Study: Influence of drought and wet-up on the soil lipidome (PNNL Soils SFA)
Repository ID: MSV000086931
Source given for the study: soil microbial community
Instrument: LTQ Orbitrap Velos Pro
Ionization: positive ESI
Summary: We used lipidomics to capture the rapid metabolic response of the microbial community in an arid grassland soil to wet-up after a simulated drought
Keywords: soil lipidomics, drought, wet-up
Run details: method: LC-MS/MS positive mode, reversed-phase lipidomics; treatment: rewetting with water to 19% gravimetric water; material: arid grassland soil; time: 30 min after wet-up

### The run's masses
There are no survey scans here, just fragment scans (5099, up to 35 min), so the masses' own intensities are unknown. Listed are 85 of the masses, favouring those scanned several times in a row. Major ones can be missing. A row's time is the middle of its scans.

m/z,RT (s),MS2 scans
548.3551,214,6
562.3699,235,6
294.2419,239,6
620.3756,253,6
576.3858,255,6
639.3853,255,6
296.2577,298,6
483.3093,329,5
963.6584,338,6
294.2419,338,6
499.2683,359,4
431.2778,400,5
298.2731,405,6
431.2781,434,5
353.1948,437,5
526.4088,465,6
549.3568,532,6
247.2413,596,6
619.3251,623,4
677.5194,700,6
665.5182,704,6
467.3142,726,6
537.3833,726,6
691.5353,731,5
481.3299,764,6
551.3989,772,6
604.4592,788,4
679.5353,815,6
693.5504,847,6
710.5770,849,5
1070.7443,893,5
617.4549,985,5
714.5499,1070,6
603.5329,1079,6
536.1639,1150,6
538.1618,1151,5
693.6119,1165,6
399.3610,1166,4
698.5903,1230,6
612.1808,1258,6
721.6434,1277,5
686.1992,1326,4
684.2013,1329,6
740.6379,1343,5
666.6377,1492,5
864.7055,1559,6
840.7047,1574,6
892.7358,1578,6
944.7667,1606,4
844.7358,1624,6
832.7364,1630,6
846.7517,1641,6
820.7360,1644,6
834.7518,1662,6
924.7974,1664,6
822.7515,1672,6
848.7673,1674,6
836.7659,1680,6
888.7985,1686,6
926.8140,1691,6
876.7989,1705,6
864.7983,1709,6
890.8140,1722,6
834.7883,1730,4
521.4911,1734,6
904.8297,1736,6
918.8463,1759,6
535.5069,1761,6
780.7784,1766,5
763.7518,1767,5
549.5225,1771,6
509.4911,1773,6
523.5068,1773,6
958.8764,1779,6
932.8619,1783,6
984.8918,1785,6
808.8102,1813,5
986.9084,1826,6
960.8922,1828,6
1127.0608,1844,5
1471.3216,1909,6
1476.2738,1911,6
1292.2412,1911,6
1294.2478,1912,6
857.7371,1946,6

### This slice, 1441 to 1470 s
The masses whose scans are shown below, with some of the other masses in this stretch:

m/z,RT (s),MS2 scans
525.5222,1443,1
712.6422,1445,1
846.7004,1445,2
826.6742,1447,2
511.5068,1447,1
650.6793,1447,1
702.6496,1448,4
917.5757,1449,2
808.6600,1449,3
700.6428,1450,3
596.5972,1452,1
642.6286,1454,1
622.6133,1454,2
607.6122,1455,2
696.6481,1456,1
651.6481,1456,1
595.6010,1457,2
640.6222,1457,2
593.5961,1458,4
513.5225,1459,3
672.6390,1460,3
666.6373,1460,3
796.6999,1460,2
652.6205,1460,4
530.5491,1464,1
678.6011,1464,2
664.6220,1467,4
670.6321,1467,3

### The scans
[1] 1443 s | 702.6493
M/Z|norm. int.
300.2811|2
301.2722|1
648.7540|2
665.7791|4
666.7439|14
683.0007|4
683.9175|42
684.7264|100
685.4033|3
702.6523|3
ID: Ion formula C42H86NO6+; adduct and structure open. What was isolated is the M+2 isotope of that ion.

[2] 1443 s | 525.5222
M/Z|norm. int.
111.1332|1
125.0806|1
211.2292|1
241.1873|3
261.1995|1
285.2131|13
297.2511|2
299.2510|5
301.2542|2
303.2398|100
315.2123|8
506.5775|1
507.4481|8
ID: Ion formula C34H69O3+; adduct and structure open. A better scan would help confirm this. Some main peaks are unassigned, so the spectrum may be mixed.

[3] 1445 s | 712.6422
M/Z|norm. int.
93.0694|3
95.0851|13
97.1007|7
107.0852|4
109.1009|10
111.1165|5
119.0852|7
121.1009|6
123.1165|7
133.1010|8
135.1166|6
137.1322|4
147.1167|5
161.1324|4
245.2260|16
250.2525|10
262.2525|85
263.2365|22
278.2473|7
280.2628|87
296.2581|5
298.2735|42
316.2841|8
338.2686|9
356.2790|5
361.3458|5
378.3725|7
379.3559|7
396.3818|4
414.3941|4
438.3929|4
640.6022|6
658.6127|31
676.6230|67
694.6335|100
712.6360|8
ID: Tentatively the lipid Cer 43:1;O5 (C43H85NO6, [M+H]+).
Peak assignments:
  95.0851 C7H11+
  97.1007 C7H13+
  107.0852 C8H11+
  109.1009 C8H13+
  111.1165 C8H15+
  119.0852 C9H11+
  121.1009 C9H13+
  123.1165 C9H15+
  133.1010 C10H13+
  135.1166 C10H15+
  137.1322 C10H17+
  147.1167 C11H15+
  245.2260 C18H29+
  250.2525 C17H32N+
  262.2525 C18H32N+
  263.2365 C18H31O+
  278.2473 C18H32NO+
  280.2628 C18H34NO+
  296.2581 C18H34NO2+
  298.2735 C18H36NO2+
  316.2841 C18H38NO3+
  338.2686 C20H36NO3+
  356.2790 C20H38NO4+
  361.3458 C25H45O+
  378.3725 C25H48NO+
  379.3559 C25H47O2+
  438.3929 C27H52NO3+
  640.6022 C43H78NO2+
  658.6127 C43H80NO3+ (3 H2O lost)
  676.6230 C43H82NO4+ (2 H2O lost)
  694.6335 C43H84NO5+ (H2O lost)
  712.6360 C43H86NO6+ precursor

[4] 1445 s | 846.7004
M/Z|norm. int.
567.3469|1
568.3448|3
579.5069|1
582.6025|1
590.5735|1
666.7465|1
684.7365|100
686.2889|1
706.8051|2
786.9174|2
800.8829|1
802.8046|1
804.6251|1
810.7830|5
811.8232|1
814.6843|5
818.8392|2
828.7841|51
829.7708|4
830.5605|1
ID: Tentative composition C48H96NO10+. A better scan would help confirm this.

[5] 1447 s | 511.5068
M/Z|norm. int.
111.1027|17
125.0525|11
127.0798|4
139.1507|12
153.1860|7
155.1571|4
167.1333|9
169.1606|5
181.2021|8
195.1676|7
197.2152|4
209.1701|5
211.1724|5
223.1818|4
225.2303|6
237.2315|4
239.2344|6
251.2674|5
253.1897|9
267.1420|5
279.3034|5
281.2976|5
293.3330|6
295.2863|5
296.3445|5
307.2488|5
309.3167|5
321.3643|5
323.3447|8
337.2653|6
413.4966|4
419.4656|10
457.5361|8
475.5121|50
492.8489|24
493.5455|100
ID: Ion formula C33H67O3+; adduct and structure open. A better scan would help confirm this.

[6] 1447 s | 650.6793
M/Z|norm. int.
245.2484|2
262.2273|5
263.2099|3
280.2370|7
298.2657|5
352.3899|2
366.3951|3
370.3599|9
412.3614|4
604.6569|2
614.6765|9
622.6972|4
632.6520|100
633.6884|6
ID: Tentative composition C43H88NO2+. A better scan would help confirm this.

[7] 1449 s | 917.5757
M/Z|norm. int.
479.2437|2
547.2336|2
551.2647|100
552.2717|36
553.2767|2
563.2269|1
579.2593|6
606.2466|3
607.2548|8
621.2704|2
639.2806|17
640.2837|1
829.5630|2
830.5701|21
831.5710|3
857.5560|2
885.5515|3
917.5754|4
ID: Tentative composition C56H77N4O7+.
Possible structures for C56H76N4O7 [M+H]+ (probability):
  0.17 C=Cc1c(C)c2cc3nc(c4c5nc(cc6[nH]c(cc1[nH]2)c(C)c6CC)C(C)=C5C(=O)OC4(OC)C(=O)OC)C(CCC(=O)OCC=C(C)CCCC(C)CCCC(C)CCCC(C)C)C3C
  0.06 C=Cc1c2[nH]c(c1C)C=C1N=C(C(=C(O)C(=O)OC)C3=NC(=CC4=NC(=C2)C(C)=C4CC)C(C)=C3C(=O)OC)C(CCC(=O)OCC=C(C)CCCC(C)CCCC(C)CCCC(C)C)C1C
  0.77 not listed
Peak assignments:
  551.2647 C33H35N4O4+
  552.2717 C35H38NO5+
  579.2593 C34H35N4O5+
  607.2548 C35H35N4O6+
  639.2806 C36H39N4O7+
  830.5701 C55H76NO5+ (CHN3O2 lost)
  917.5754 C56H77N4O7+ precursor

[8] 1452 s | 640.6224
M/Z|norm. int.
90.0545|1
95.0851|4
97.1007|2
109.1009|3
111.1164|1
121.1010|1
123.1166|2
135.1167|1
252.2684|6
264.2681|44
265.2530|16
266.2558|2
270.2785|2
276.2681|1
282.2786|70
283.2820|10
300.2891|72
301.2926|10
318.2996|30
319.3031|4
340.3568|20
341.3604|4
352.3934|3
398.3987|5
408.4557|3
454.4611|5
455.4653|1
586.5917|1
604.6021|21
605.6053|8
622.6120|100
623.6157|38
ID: Probably Cer 40:0;O3, C40H81NO4, as [M+H]+.
Peak assignments:
  252.2684 C17H34N+
  264.2681 C18H34N+
  265.2530 C18H33O+
  282.2786 C18H36NO+
  300.2891 C18H38NO2+
  318.2996 C18H40NO3+
  340.3568 C22H46NO+
  398.3987 C25H52NO2+
  454.4611 C29H60NO2+
  604.6021 C40H78NO2+ (2 H2O lost)
  622.6120 C40H80NO3+ (H2O lost)

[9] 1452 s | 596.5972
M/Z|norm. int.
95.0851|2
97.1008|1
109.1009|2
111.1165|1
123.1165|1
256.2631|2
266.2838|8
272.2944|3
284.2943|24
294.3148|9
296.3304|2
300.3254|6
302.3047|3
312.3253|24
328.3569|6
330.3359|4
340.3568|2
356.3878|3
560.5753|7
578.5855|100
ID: Probably Cer 38:0;O2, C38H77NO3, as [M+H]+.
Peak assignments:
  266.2838 C18H36N+
  284.2943 C18H38NO+
  294.3148 C20H40N+
  300.3254 C19H42NO+
  312.3253 C20H42NO+
  328.3569 C21H46NO+
  560.5753 C38H74NO+ (2 H2O lost)
  578.5855 C38H76NO2+ (H2O lost)

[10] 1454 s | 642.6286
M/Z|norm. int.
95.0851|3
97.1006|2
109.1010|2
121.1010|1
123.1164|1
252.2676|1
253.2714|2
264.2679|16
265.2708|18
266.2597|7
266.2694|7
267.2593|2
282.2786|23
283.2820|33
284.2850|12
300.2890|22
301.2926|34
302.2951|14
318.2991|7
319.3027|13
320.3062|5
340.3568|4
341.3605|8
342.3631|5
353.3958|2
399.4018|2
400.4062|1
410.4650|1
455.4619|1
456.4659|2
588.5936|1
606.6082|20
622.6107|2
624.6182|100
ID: Ion formula C40H82NO4+; adduct and structure open. What was isolated is the M+2 isotope of that ion.

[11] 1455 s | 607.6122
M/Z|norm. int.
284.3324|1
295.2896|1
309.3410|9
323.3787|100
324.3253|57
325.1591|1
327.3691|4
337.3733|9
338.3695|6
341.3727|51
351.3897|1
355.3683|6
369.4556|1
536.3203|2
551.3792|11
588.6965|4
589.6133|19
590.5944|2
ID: Ion formula C39H79N2O2+; adduct and structure open. A better scan would help confirm this. Some main peaks are unassigned, so the spectrum may be mixed.

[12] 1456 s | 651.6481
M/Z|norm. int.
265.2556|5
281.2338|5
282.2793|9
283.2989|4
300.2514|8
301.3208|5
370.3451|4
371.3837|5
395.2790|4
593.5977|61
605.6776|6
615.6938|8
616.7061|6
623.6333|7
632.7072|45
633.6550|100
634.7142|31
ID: Likely inorganic or metal-containing ion.

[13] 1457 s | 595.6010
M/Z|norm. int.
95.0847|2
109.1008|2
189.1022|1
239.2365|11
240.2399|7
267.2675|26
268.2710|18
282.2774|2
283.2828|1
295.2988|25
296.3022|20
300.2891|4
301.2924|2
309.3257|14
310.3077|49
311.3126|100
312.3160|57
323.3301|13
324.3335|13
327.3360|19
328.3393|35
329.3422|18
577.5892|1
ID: Tentative composition C38H77N2O2+. What was isolated is the M+2 isotope of that ion.

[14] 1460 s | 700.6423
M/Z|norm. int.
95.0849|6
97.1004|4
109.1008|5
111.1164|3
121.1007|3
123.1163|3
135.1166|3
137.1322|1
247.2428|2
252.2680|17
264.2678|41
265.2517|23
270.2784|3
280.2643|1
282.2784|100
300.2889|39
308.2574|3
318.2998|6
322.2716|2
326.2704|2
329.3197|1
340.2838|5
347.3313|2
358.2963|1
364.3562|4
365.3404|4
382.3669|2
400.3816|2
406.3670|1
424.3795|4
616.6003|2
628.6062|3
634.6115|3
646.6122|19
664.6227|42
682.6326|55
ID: C42H86NO6+; most likely C42H85NO6 as [M+H]+. No structure assigned.
Peak assignments:
  95.0849 C7H11+
  109.1008 C8H13+
  252.2680 C17H34N+
  264.2678 C18H34N+
  265.2517 C18H33O+
  282.2784 C18H36NO+
  300.2889 C18H38NO2+
  318.2998 C18H40NO3+
  340.2838 C20H38NO3+
  364.3562 C24H46NO+
  646.6122 C42H80NO3+ (3 H2O lost)
  664.6227 C42H82NO4+ (2 H2O lost)
  682.6326 C42H84NO5+ (H2O lost)

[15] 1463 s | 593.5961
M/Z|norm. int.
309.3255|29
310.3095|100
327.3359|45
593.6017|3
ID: Likely CCCCCCCCCCCCCCCCCC(=O)NCCNC(=O)CCCCCCCCCCCCCCCCC or a close isomer (C38H76N2O2, [M+H]+). Class: Fatty Acyls.
Peak assignments:
  309.3255 C20H41N2+
  310.3095 C20H40NO+
  327.3359 C20H43N2O+
  593.6017 C38H77N2O2+ precursor

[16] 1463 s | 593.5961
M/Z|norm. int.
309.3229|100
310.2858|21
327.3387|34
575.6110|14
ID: C38H77N2O2+; most likely C38H76N2O2 as [M+H]+. No structure assigned. Some main peaks are unassigned, so the spectrum may be mixed.

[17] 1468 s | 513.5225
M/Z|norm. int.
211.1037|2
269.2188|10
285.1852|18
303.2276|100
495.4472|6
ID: Ion formula C33H69O3+; adduct and structure open. A better scan would help confirm this. Some main peaks are unassigned, so the spectrum may be mixed.

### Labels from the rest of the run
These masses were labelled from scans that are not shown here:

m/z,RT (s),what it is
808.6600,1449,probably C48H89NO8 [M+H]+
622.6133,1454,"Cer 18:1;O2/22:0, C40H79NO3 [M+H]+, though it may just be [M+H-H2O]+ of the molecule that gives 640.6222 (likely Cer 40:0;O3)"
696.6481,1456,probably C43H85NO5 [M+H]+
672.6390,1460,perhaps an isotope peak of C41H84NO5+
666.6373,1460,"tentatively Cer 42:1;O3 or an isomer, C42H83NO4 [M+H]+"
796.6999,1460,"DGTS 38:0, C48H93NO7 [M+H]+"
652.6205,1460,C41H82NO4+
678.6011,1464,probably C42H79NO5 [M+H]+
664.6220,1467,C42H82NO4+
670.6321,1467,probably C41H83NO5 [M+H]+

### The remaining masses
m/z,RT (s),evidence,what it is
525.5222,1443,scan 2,probably C34H69O3+ (the spectrum may be mixed)
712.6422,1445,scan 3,"tentatively Cer 43:1;O5, C43H85NO6 [M+H]+"
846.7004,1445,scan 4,tentatively C48H96NO10+
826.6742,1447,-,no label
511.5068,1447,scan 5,probably C33H67O3+
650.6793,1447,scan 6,tentatively C43H88NO2+
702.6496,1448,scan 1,perhaps an isotope peak of C42H86NO6+
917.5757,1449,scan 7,tentatively C56H77N4O7+
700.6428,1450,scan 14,probably C42H85NO6 [M+H]+
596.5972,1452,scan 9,"likely Cer 38:0;O2, C38H77NO3 [M+H]+"
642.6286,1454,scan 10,perhaps an isotope peak of C40H82NO4+
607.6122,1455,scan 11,probably C39H79N2O2+ (the spectrum may be mixed)
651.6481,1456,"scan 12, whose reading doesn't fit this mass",no label
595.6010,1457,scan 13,perhaps an isotope peak of C38H77N2O2+
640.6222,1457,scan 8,"likely Cer 40:0;O3, C40H81NO4 [M+H]+"
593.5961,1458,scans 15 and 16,"likely CCCCCCCCCCCCCCCCCC(=O)NCCNC(=O)CCCCCCCCCCCCCCCCC or an isomer, C38H76N2O2 [M+H]+, usually a lab contaminant"
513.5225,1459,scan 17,probably C33H69O3+ (the spectrum may be mixed)
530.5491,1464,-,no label